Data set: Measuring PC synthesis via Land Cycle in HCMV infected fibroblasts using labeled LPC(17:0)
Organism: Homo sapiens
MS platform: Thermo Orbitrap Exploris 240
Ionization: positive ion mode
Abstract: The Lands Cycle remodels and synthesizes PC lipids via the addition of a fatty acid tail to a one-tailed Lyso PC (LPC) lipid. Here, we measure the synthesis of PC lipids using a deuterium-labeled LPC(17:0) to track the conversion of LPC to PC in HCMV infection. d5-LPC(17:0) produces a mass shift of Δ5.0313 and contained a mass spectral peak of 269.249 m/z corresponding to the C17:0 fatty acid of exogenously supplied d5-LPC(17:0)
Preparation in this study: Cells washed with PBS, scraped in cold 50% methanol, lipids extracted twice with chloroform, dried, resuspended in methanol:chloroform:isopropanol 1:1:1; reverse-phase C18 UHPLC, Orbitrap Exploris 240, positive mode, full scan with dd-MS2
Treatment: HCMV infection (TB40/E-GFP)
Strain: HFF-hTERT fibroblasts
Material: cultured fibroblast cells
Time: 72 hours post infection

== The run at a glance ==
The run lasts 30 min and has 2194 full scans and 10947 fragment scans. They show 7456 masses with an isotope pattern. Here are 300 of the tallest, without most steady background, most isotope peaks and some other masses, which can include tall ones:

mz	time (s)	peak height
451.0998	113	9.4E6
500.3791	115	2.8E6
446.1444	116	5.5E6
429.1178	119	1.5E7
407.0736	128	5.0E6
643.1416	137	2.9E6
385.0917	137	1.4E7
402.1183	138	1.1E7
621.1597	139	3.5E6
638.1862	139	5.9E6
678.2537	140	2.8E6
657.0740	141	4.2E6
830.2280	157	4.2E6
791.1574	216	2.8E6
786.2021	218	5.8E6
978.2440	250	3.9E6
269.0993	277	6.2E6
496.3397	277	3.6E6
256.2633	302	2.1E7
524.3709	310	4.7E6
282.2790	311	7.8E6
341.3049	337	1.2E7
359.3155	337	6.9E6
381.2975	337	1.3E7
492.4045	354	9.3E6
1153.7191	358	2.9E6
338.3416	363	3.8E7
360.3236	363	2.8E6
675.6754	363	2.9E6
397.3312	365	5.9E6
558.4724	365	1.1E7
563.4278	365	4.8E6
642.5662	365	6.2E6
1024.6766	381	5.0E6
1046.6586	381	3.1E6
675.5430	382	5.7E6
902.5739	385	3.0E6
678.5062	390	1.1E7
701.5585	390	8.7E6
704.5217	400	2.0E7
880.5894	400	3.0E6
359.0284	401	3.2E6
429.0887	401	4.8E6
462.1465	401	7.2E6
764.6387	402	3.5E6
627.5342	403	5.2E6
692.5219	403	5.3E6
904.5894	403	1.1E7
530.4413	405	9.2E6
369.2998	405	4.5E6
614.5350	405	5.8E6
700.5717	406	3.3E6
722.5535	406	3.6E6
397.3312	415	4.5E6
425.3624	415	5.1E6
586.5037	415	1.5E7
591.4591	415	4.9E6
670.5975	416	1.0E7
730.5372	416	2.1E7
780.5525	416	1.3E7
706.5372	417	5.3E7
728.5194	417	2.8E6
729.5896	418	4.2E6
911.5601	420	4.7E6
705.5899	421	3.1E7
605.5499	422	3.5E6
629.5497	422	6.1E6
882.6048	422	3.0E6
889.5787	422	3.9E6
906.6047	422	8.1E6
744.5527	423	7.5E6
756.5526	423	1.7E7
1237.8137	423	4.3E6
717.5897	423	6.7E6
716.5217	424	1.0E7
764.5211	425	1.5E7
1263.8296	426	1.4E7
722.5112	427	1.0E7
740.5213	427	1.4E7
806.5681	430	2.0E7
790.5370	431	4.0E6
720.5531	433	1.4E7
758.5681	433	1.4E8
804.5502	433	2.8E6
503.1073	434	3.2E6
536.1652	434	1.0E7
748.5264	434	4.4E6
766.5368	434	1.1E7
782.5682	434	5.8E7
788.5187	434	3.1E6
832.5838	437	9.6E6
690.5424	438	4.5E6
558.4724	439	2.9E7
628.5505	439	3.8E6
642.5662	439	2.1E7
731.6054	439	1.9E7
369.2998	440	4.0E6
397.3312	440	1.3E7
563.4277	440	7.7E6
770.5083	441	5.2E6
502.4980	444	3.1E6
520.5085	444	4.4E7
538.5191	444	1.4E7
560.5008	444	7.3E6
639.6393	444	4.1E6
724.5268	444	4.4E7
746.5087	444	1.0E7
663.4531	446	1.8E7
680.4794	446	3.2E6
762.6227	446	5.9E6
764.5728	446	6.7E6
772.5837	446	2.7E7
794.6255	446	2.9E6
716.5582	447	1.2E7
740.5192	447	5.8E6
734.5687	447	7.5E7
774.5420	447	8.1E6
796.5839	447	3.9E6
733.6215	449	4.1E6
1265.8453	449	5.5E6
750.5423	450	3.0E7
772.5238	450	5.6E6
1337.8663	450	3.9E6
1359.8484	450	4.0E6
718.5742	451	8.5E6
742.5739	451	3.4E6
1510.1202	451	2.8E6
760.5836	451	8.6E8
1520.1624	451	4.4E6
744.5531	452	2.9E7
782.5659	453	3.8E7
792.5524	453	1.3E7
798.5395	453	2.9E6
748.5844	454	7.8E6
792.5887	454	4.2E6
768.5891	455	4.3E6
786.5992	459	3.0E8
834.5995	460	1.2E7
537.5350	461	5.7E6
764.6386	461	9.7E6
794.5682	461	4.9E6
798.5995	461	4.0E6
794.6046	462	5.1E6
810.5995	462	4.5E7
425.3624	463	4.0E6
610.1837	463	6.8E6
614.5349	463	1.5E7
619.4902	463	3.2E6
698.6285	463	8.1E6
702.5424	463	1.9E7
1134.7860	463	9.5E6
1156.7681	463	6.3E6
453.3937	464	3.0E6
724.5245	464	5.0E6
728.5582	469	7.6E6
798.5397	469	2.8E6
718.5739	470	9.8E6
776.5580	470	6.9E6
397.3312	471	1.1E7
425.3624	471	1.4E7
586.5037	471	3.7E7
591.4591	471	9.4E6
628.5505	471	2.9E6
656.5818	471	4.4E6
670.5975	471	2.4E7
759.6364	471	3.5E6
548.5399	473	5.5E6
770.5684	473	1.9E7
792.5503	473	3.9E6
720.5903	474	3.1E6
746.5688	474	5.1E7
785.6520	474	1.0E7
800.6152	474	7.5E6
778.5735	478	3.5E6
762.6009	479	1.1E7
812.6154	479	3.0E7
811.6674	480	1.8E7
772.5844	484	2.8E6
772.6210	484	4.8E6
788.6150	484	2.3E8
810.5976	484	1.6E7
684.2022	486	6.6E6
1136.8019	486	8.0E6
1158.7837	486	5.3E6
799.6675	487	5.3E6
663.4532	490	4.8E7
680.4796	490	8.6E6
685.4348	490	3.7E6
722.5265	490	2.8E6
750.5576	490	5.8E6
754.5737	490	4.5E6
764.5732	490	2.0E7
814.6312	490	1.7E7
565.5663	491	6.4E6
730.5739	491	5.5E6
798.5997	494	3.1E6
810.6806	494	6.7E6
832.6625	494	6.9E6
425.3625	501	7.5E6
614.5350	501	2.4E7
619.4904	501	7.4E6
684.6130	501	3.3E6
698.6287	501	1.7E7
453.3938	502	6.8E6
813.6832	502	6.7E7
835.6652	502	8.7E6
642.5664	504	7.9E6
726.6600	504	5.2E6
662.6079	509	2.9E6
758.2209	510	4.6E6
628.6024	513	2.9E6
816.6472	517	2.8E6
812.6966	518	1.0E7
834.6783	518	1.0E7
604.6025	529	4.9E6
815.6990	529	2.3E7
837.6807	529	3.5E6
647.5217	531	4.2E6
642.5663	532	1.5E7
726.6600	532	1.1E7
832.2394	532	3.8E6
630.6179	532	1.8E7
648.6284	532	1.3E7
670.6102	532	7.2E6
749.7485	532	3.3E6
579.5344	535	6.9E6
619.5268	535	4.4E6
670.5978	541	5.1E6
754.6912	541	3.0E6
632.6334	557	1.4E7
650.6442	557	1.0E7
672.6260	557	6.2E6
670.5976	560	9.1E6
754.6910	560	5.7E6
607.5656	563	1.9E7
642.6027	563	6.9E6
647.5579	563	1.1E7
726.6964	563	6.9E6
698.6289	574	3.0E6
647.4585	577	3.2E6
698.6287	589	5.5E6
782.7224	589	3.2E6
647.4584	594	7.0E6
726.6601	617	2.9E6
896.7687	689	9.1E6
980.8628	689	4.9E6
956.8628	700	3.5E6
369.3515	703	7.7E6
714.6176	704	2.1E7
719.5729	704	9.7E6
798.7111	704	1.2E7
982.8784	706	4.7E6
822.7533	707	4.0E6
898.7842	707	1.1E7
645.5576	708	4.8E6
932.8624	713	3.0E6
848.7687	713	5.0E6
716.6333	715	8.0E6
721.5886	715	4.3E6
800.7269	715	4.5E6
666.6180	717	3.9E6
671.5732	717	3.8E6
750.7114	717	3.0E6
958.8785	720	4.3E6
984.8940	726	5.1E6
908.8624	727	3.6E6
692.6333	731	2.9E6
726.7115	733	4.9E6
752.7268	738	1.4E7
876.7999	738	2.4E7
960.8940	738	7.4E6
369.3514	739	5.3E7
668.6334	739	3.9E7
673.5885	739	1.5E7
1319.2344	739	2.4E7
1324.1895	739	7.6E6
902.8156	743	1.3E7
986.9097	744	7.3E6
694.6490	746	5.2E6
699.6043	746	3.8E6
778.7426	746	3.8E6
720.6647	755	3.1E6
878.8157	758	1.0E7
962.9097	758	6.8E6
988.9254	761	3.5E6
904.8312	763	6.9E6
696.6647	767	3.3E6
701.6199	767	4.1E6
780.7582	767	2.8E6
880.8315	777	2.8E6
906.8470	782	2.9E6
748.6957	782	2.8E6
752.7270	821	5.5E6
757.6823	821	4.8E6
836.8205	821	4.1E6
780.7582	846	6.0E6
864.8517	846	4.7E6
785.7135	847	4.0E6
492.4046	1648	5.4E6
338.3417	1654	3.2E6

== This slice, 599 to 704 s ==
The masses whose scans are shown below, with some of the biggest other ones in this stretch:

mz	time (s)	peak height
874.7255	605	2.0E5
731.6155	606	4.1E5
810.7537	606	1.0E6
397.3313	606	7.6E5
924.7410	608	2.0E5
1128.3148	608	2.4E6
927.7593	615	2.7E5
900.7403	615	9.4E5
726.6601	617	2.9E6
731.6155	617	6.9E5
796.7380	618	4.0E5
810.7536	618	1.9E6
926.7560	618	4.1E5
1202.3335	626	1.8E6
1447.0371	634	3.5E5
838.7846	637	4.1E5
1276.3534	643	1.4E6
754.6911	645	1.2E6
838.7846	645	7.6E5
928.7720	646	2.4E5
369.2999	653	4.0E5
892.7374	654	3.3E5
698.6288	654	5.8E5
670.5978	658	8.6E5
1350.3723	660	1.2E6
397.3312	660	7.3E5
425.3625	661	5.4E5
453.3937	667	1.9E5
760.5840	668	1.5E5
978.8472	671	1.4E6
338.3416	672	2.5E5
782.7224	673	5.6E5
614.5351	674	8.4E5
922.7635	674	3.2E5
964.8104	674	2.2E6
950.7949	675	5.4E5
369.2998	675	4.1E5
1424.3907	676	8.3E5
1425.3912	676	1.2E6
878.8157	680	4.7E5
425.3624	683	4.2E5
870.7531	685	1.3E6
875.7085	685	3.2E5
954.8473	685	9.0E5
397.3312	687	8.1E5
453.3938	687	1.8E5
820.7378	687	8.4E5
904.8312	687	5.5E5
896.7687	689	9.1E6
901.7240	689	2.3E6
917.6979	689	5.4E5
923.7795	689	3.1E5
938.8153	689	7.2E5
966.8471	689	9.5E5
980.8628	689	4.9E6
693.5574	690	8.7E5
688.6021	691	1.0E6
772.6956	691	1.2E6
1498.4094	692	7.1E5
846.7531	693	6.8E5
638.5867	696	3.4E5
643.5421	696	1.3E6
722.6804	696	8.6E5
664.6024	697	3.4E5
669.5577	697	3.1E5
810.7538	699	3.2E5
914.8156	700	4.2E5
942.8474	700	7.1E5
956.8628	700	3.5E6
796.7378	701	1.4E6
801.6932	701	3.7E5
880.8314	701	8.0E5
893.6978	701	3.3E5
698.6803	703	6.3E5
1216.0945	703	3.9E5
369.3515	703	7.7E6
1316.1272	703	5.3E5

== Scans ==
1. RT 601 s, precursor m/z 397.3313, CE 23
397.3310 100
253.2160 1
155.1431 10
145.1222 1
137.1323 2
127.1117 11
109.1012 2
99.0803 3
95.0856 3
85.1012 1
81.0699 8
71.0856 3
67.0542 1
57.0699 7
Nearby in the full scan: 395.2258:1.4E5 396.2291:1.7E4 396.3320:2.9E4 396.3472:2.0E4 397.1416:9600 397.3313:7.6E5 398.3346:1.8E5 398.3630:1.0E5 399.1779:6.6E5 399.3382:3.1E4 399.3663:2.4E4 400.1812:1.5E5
Ion formula C24H45O4+; adduct and structure open.
Assigned peaks:
- 57.0699 = C4H9+
- 67.0542 = C5H7+
- 71.0856 = C5H11+
- 81.0699 = C6H9+
- 85.1012 = C6H13+
- 95.0856 = C7H11+
- 99.0803 = C6H11O+
- 109.1012 = C8H13+
- 127.1117 = C8H15O+
- 137.1323 = C10H17+
- 145.1222 = C8H17O2+
- 155.1431 = C10H19O+
- 253.2160 = C16H29O2+
- 397.3310 = C24H45O4+ (precursor)

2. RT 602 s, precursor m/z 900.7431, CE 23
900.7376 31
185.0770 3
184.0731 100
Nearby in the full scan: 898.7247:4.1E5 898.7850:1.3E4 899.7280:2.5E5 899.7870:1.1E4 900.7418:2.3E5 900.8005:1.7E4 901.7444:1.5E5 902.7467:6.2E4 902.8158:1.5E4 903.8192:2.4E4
Fragments are those of a phosphatidylcholine. Mass fits PC 44:1, C52H102NO8P, as [M+H]+.
Assigned peaks:
- 184.0731 = C5H15NO4P+
- 900.7376 = C52H103NO8P+ (precursor)

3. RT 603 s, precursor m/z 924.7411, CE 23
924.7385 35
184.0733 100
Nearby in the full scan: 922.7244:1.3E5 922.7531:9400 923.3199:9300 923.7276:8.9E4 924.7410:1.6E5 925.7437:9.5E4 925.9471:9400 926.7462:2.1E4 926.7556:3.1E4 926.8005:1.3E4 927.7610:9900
[M+H]+ of PC 46:3, C54H102NO8P (rule-based lipid annotation).
Assigned peaks:
- 184.0733 = C5H15NO4P+
- 924.7385 = C54H103NO8P+ (precursor)

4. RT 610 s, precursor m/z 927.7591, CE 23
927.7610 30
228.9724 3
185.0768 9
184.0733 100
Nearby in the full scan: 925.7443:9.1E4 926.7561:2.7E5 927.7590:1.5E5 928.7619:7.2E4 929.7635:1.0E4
Likely the lipid PC 46:2 (C54H104NO8P, [M+H]+). The selected precursor is its M+1 isotope peak.

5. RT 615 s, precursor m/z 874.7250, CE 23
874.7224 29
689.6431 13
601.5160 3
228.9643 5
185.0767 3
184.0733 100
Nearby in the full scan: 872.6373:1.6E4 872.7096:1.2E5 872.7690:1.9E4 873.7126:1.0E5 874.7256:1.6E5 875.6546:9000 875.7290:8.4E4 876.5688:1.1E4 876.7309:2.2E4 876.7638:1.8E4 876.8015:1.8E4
Lipid: PC 42:0 (C50H100NO8P, [M+H]+).
Assigned peaks:
- 184.0733 = C5H15NO4P+
- 689.6431 = C45H85O4+
- 874.7224 = C50H101NO8P+ (precursor)

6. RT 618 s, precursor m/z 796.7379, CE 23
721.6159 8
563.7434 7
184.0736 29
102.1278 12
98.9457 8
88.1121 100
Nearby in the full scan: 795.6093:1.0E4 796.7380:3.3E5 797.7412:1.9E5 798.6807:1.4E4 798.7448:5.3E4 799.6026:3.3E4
Ion formula C49H98NO6+; adduct and structure open.

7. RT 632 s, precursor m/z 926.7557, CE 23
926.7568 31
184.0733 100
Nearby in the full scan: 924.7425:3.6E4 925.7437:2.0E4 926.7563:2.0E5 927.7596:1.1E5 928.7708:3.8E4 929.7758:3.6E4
Level 3: PC 46:2 | C54H104NO8P | [M+H]+.
Assigned peaks:
- 184.0733 = C5H15NO4P+
- 926.7568 = C54H105NO8P+ (precursor)

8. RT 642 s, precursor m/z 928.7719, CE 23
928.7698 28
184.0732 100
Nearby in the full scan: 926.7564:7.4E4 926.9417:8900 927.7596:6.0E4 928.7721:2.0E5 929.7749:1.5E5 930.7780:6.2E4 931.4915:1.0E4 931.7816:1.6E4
Lipid: PC 46:1 (C54H106NO8P, [M+H]+).
Assigned peaks:
- 184.0732 = C5H15NO4P+
- 928.7698 = C54H107NO8P+ (precursor)

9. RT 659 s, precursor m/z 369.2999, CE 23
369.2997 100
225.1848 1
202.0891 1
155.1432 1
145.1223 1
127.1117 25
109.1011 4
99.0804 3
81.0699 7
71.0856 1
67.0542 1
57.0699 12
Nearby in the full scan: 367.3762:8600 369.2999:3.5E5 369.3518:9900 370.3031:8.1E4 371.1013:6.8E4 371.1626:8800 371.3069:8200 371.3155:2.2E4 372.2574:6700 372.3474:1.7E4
Best ion formula, uncertain: C22H41O4+.
Assigned peaks:
- 57.0699 = C4H9+
- 71.0856 = C5H11+
- 81.0699 = C6H9+
- 99.0804 = C6H11O+
- 109.1011 = C8H13+
- 127.1117 = C8H15O+
- 155.1432 = C10H19O+
- 225.1848 = C14H25O2+
- 369.2997 = C22H41O4+ (precursor)

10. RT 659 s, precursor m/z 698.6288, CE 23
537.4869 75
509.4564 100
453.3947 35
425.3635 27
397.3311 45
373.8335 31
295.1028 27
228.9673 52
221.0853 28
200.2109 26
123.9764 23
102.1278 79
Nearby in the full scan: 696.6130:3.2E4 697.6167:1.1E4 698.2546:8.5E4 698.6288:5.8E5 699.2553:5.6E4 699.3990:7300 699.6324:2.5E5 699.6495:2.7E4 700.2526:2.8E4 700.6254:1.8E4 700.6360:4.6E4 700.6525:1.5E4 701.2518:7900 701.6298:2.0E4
Ion formula C42H84NO6+; adduct and structure open.
Assigned peaks:
- 397.3311 = C24H45O4+
- 425.3635 = C26H49O4+
- 453.3947 = C28H53O4+
- 509.4564 = C32H61O4+
- 537.4869 = C34H65O4+

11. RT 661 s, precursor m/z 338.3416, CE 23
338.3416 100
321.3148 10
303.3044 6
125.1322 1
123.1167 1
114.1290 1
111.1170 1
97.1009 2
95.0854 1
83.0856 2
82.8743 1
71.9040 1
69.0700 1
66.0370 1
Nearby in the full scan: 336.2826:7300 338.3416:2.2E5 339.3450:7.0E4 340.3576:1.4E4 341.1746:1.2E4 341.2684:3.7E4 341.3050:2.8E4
Ion formula C22H44NO+; adduct and structure open.
Assigned peaks:
- 69.0700 = C5H9+
- 83.0856 = C6H11+
- 95.0854 = C7H11+
- 97.1009 = C7H13+
- 111.1170 = C8H15+
- 123.1167 = C9H15+
- 125.1322 = C9H17+
- 303.3044 = C22H39+
- 321.3148 = C22H41O+
- 338.3416 = C22H44NO+ (precursor)

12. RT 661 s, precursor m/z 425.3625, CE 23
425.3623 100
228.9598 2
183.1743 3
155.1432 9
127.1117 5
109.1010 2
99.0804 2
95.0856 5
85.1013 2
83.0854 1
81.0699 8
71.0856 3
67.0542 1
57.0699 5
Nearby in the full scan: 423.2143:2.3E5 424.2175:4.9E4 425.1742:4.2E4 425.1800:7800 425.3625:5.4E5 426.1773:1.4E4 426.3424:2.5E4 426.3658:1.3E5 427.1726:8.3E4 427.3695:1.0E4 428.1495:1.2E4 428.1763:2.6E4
Ion formula C26H49O4+; adduct and structure open. Possibly formed in the source.
Assigned peaks:
- 57.0699 = C4H9+
- 67.0542 = C5H7+
- 71.0856 = C5H11+
- 81.0699 = C6H9+
- 83.0854 = C6H11+
- 85.1013 = C6H13+
- 95.0856 = C7H11+
- 99.0804 = C6H11O+
- 109.1010 = C8H13+
- 127.1117 = C8H15O+
- 155.1432 = C10H19O+
- 183.1743 = C12H23O+
- 425.3623 = C26H49O4+ (precursor)

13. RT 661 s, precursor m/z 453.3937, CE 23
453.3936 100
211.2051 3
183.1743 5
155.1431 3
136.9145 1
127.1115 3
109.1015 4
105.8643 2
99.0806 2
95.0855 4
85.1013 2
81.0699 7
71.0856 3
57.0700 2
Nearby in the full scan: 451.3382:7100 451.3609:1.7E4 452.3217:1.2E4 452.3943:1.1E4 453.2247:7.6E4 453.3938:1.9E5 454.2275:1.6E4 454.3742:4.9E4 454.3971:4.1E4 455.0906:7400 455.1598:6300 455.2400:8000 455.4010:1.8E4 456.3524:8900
Ion formula C28H53O4+; adduct and structure open. Possibly formed in the source.
Assigned peaks:
- 57.0700 = C4H9+
- 71.0856 = C5H11+
- 81.0699 = C6H9+
- 85.1013 = C6H13+
- 95.0855 = C7H11+
- 99.0806 = C6H11O+
- 109.1015 = C8H13+
- 127.1115 = C8H15O+
- 155.1431 = C10H19O+
- 183.1743 = C12H23O+
- 211.2051 = C14H27O+
- 453.3936 = C28H53O4+ (precursor)

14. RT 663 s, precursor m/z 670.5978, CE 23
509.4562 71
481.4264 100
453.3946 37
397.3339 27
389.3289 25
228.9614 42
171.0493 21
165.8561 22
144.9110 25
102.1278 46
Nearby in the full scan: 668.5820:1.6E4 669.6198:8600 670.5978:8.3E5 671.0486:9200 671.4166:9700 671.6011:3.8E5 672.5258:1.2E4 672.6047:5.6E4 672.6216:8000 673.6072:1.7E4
Ion formula C40H80NO6+; adduct and structure open. Class: Glycerolipids.
Assigned peaks:
- 453.3946 = C28H53O4+
- 481.4264 = C30H57O4+
- 509.4562 = C32H61O4+

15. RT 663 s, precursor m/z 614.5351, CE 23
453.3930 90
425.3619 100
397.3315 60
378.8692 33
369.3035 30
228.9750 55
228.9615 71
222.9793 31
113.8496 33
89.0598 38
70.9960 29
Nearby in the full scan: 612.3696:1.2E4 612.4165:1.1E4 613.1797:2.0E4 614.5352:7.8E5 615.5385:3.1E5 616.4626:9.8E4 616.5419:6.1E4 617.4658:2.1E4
C36H72NO6+; most likely C36H68O6 as [M+NH4]+. No structure assigned.
Assigned peaks:
- 397.3315 = C24H45O4+
- 425.3619 = C26H49O4+
- 453.3930 = C28H53O4+

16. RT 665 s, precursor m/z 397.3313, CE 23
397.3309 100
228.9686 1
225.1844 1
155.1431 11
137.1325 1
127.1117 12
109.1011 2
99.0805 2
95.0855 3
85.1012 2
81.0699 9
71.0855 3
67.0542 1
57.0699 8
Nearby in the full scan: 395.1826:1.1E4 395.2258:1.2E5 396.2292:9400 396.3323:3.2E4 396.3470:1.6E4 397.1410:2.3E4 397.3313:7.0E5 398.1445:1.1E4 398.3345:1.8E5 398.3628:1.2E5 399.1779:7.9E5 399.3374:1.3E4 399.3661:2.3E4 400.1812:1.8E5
Ion formula C24H45O4+; adduct and structure open. Class: Fatty Acyls. Possibly formed in the source.
Assigned peaks:
- 57.0699 = C4H9+
- 67.0542 = C5H7+
- 71.0855 = C5H11+
- 81.0699 = C6H9+
- 85.1012 = C6H13+
- 95.0855 = C7H11+
- 99.0805 = C6H11O+
- 109.1011 = C8H13+
- 127.1117 = C8H15O+
- 137.1325 = C10H17+
- 155.1431 = C10H19O+
- 225.1844 = C14H25O2+
- 397.3309 = C24H45O4+ (precursor)

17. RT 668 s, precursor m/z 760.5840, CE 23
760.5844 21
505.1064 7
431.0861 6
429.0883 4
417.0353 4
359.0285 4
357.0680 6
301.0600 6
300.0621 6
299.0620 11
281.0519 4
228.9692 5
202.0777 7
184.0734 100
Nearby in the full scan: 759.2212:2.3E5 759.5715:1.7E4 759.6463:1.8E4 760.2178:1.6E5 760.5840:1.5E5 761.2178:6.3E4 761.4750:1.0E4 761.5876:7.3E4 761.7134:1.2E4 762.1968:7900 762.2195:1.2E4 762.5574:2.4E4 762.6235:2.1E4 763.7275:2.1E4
C42H83NO8P+; most likely C42H82NO8P as [M+H]+. No structure assigned.
Assigned peaks:
- 184.0734 = C5H15NO4P+
- 760.5844 = C42H83NO8P+ (precursor)

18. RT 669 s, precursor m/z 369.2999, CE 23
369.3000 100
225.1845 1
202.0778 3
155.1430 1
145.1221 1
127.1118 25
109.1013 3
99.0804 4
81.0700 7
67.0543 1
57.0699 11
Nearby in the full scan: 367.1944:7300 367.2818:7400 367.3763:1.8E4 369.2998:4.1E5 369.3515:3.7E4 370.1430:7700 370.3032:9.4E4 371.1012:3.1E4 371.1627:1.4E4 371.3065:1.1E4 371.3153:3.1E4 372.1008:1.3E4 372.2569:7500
Ion formula C22H41O4+; adduct and structure open. Possibly formed in the source.
Assigned peaks:
- 57.0699 = C4H9+
- 67.0543 = C5H7+
- 81.0700 = C6H9+
- 99.0804 = C6H11O+
- 109.1013 = C8H13+
- 127.1118 = C8H15O+
- 155.1430 = C10H19O+
- 225.1845 = C14H25O2+
- 369.3000 = C22H41O4+ (precursor)

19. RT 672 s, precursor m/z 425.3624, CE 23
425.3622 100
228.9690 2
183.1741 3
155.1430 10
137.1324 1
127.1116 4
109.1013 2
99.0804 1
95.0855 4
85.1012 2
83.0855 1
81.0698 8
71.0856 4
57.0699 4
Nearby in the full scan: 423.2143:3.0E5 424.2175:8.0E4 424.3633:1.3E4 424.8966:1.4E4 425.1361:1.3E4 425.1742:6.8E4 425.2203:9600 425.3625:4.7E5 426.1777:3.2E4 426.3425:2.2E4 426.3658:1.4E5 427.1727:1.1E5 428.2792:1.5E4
Ion formula C26H49O4+; adduct and structure open. Possibly formed in the source.
Assigned peaks:
- 57.0699 = C4H9+
- 71.0856 = C5H11+
- 81.0698 = C6H9+
- 83.0855 = C6H11+
- 85.1012 = C6H13+
- 95.0855 = C7H11+
- 99.0804 = C6H11O+
- 109.1013 = C8H13+
- 127.1116 = C8H15O+
- 137.1324 = C10H17+
- 155.1430 = C10H19O+
- 183.1741 = C12H23O+
- 425.3622 = C26H49O4+ (precursor)

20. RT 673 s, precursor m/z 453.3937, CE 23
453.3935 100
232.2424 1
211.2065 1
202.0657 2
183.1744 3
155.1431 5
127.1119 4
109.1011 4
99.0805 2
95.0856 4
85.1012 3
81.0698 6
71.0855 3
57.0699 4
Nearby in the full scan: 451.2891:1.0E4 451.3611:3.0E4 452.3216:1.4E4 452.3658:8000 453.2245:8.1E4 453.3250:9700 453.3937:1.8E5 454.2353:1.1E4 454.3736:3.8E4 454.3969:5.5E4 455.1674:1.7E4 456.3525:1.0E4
Ion formula C28H53O4+; adduct and structure open. Possibly formed in the source.
Assigned peaks:
- 57.0699 = C4H9+
- 71.0855 = C5H11+
- 81.0698 = C6H9+
- 85.1012 = C6H13+
- 95.0856 = C7H11+
- 99.0805 = C6H11O+
- 109.1011 = C8H13+
- 127.1119 = C8H15O+
- 155.1431 = C10H19O+
- 183.1744 = C12H23O+
- 211.2065 = C14H27O+
- 453.3935 = C28H53O4+ (precursor)

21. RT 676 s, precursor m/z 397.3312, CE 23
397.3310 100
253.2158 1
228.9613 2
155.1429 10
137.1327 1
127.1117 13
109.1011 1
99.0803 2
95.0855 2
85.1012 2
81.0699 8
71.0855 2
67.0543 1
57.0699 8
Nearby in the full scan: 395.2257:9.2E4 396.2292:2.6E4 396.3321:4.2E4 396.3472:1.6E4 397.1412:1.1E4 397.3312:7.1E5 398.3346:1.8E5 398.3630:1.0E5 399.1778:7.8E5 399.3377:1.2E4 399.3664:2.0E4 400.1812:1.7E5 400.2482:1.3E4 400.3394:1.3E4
Ion formula C24H45O4+; adduct and structure open. Class: Fatty Acyls. Possibly formed in the source.
Assigned peaks:
- 57.0699 = C4H9+
- 67.0543 = C5H7+
- 71.0855 = C5H11+
- 81.0699 = C6H9+
- 85.1012 = C6H13+
- 95.0855 = C7H11+
- 99.0803 = C6H11O+
- 109.1011 = C8H13+
- 127.1117 = C8H15O+
- 137.1327 = C10H17+
- 155.1429 = C10H19O+
- 253.2158 = C16H29O2+
- 397.3310 = C24H45O4+ (precursor)

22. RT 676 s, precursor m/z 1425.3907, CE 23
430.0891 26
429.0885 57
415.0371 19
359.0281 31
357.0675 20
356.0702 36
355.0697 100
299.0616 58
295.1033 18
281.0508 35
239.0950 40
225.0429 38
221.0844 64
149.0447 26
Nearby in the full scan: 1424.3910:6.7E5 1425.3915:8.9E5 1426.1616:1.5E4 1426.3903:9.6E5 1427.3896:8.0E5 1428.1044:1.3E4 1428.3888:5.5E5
No confident formula. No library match.

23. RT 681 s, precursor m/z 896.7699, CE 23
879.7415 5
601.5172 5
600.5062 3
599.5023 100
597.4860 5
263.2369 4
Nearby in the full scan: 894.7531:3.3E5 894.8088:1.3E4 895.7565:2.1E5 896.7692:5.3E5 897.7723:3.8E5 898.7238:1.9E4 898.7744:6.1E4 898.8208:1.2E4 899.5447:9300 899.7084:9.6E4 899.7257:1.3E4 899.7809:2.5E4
triacylglycerol; TG 54:6; C57H98O6; [M+NH4]+.
Assigned peaks:
- 263.2369 = C18H31O+
- 597.4860 = C39H65O4+
- 599.5023 = C39H67O4+
- 601.5172 = C39H69O4+
- 879.7415 = C57H99O6+

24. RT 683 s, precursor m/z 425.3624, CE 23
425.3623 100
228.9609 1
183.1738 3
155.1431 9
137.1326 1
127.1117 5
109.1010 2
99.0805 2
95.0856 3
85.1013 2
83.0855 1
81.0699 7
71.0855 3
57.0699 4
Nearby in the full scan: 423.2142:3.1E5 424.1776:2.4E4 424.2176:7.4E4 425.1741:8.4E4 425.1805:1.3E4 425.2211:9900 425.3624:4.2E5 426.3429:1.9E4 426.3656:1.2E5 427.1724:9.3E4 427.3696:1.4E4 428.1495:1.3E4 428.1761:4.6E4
Ion formula C26H49O4+; adduct and structure open. Possibly formed in the source.
Assigned peaks:
- 57.0699 = C4H9+
- 71.0855 = C5H11+
- 81.0699 = C6H9+
- 83.0855 = C6H11+
- 85.1013 = C6H13+
- 95.0856 = C7H11+
- 99.0805 = C6H11O+
- 109.1010 = C8H13+
- 127.1117 = C8H15O+
- 137.1326 = C10H17+
- 155.1431 = C10H19O+
- 183.1738 = C12H23O+
- 425.3623 = C26H49O4+ (precursor)

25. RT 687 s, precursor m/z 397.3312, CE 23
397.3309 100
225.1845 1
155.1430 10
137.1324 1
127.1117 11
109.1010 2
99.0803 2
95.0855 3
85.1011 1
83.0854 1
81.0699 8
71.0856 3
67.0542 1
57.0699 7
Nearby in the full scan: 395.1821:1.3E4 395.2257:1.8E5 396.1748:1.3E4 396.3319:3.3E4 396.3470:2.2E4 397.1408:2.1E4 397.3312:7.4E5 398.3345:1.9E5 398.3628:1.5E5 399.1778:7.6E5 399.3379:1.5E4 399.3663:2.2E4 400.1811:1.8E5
Ion formula C24H45O4+; adduct and structure open. Possibly formed in the source.
Assigned peaks:
- 57.0699 = C4H9+
- 67.0542 = C5H7+
- 71.0856 = C5H11+
- 81.0699 = C6H9+
- 83.0854 = C6H11+
- 85.1011 = C6H13+
- 95.0855 = C7H11+
- 99.0803 = C6H11O+
- 109.1010 = C8H13+
- 127.1117 = C8H15O+
- 137.1324 = C10H17+
- 155.1430 = C10H19O+
- 225.1845 = C14H25O2+
- 397.3309 = C24H45O4+ (precursor)

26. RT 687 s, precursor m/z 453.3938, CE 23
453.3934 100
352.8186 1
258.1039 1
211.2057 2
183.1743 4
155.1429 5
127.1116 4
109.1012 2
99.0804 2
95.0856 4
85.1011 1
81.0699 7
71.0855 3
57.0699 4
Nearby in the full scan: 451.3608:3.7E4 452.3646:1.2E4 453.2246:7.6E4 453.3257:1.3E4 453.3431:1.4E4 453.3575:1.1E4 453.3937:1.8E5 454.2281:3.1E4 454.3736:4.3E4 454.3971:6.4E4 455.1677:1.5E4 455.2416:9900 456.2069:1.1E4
Ion formula C28H53O4+; adduct and structure open. Possibly formed in the source.
Assigned peaks:
- 57.0699 = C4H9+
- 71.0855 = C5H11+
- 81.0699 = C6H9+
- 85.1011 = C6H13+
- 95.0856 = C7H11+
- 99.0804 = C6H11O+
- 109.1012 = C8H13+
- 127.1116 = C8H15O+
- 155.1429 = C10H19O+
- 183.1743 = C12H23O+
- 211.2057 = C14H27O+
- 453.3934 = C28H53O4+ (precursor)

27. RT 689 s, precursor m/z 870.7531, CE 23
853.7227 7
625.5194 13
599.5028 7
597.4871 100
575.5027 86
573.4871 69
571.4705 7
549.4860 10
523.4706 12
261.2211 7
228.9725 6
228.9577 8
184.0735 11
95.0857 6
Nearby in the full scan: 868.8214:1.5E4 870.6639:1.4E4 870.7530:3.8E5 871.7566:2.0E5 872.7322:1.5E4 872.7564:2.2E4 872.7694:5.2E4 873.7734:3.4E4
Lipid: TG 52:5 (C55H96O6, [M+NH4]+).
Assigned peaks:
- 95.0857 = C7H11+
- 261.2211 = C18H29O+
- 523.4706 = C33H63O4+
- 549.4860 = C35H65O4+
- 571.4705 = C37H63O4+
- 573.4871 = C37H65O4+
- 575.5027 = C37H67O4+
- 597.4871 = C39H65O4+
- 599.5028 = C39H67O4+
- 625.5194 = C41H69O4+

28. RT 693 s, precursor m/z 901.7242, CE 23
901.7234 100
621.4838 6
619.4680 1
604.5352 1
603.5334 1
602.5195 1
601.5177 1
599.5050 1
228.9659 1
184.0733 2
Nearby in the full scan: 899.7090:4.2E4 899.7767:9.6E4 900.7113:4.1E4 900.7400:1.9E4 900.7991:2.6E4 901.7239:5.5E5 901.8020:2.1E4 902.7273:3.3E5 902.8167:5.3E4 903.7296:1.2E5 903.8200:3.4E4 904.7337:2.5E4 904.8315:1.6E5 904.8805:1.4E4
This mass peaks at the same time as that of scan 23, and together they fit one molecule, C57H98O6, as [M+NH4]+ there and [M+Na]+ here. That would make the ion C57H98NaO6+.
Assigned peaks:
- 599.5050 = C39H67O4+
- 619.4680 = C39H64NaO4+
- 621.4838 = C39H66NaO4+
- 901.7234 = C57H98NaO6+ (precursor)

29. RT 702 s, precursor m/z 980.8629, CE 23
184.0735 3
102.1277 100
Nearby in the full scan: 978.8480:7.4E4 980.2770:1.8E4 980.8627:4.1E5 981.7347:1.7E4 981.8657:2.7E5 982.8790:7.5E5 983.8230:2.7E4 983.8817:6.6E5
Best ion formula, uncertain: C63H114NO6+.

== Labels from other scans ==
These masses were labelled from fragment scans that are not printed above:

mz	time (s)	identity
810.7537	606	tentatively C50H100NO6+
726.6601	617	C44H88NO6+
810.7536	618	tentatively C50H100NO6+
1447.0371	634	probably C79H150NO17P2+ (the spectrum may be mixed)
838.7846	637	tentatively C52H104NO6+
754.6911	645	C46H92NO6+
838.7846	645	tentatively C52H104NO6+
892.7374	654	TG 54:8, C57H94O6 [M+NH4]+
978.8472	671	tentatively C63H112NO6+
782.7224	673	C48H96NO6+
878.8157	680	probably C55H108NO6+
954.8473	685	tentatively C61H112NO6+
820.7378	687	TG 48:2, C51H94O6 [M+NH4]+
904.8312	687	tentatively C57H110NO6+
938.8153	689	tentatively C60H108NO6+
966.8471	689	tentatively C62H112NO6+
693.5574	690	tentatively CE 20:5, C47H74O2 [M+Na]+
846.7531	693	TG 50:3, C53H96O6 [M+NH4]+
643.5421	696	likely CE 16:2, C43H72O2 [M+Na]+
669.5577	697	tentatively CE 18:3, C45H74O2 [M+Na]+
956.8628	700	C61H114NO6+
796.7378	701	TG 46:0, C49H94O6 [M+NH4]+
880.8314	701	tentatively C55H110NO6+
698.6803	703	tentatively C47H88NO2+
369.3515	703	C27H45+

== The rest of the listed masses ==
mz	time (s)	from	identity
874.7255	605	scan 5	PC 42:0, C50H100NO8P [M+H]+
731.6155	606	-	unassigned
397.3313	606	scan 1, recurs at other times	C24H45O4+ (perhaps background, or a peak's tail)
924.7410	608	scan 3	PC 46:3, C54H102NO8P [M+H]+
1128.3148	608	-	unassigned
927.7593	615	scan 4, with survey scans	probably an isotope peak of 926.7560
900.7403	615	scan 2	PC 44:1, C52H102NO8P [M+H]+
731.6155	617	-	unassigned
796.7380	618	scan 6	C49H98NO6+
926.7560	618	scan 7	PC 46:2, C54H104NO8P [M+H]+
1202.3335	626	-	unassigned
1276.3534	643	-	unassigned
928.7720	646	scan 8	PC 46:1, C54H106NO8P [M+H]+
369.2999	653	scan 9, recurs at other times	tentatively C22H41O4+ (perhaps background, or a peak's tail)
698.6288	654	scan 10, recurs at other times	C42H84NO6+ (perhaps background, or a peak's tail)
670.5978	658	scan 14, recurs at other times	C40H80NO6+ (perhaps background, or a peak's tail)
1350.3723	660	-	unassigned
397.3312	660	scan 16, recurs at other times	C24H45O4+ (perhaps background, or a peak's tail)
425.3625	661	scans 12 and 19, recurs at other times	C26H49O4+ (perhaps background, or a peak's tail)
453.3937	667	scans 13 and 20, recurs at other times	C28H53O4+ (perhaps background, or a peak's tail)
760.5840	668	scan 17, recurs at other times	probably C42H82NO8P [M+H]+ (perhaps background, or a peak's tail)
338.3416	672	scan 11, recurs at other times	C22H44NO+ (perhaps background, or a peak's tail)
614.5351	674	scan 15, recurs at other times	probably C36H68O6 [M+NH4]+ (perhaps background, or a peak's tail)
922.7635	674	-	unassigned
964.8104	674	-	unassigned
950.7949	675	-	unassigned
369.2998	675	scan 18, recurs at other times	C22H41O4+ (perhaps background, or a peak's tail)
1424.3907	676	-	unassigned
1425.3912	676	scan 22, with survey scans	probably an isotope peak of 1424.3907
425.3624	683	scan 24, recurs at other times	C26H49O4+ (perhaps background, or a peak's tail)
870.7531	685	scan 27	TG 52:5, C55H96O6 [M+NH4]+
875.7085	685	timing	probably [M+Na]+ of the molecule that gives 870.7531 (TG 52:5)
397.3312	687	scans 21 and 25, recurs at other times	C24H45O4+ (perhaps background, or a peak's tail)
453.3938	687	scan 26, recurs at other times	C28H53O4+ (perhaps background, or a peak's tail)
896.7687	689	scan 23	TG 54:6, C57H98O6 [M+NH4]+
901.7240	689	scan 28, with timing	probably [M+Na]+ of the molecule that gives 896.7687 (TG 54:6)
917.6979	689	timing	probably [M+K]+ of the molecule that gives 896.7687 (TG 54:6)
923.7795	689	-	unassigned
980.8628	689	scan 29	tentatively C63H114NO6+
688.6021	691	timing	probably [M+NH4]+ of the molecule that gives 693.5574 (tentatively CE 20:5)
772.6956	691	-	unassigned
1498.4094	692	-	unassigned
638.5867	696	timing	probably [M+NH4]+ of the molecule that gives 643.5421 (likely CE 16:2)
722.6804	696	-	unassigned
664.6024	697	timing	probably [M+NH4]+ of the molecule that gives 669.5577 (tentatively CE 18:3)
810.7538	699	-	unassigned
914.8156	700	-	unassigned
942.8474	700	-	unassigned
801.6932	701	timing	probably [M+Na]+ of the molecule that gives 796.7378 (TG 46:0)
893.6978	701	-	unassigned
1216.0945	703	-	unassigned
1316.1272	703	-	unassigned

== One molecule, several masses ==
- At 685 s, 2 masses probably come from one molecule, TG 52:5 (C55H96O6): 870.7531 [M+NH4]+ and 875.7085 [M+Na]+.
- At 689 s, 3 masses probably come from one molecule, TG 54:6 (C57H98O6): 896.7687 [M+NH4]+, 901.7240 [M+Na]+ and 917.6979 [M+K]+.
- At 690 s, 2 masses probably come from one molecule, tentatively CE 20:5 (C47H74O2): 693.5574 [M+Na]+ and 688.6021 [M+NH4]+.
- At 696 s, 2 masses probably come from one molecule, likely CE 16:2 (C43H72O2): 643.5421 [M+Na]+ and 638.5867 [M+NH4]+.
- At 697 s, 2 masses probably come from one molecule, tentatively CE 18:3 (C45H74O2): 669.5577 [M+Na]+ and 664.6024 [M+NH4]+.
- At 701 s, 2 masses probably come from one molecule, TG 46:0 (C49H94O6): 796.7378 [M+NH4]+ and 801.6932 [M+Na]+.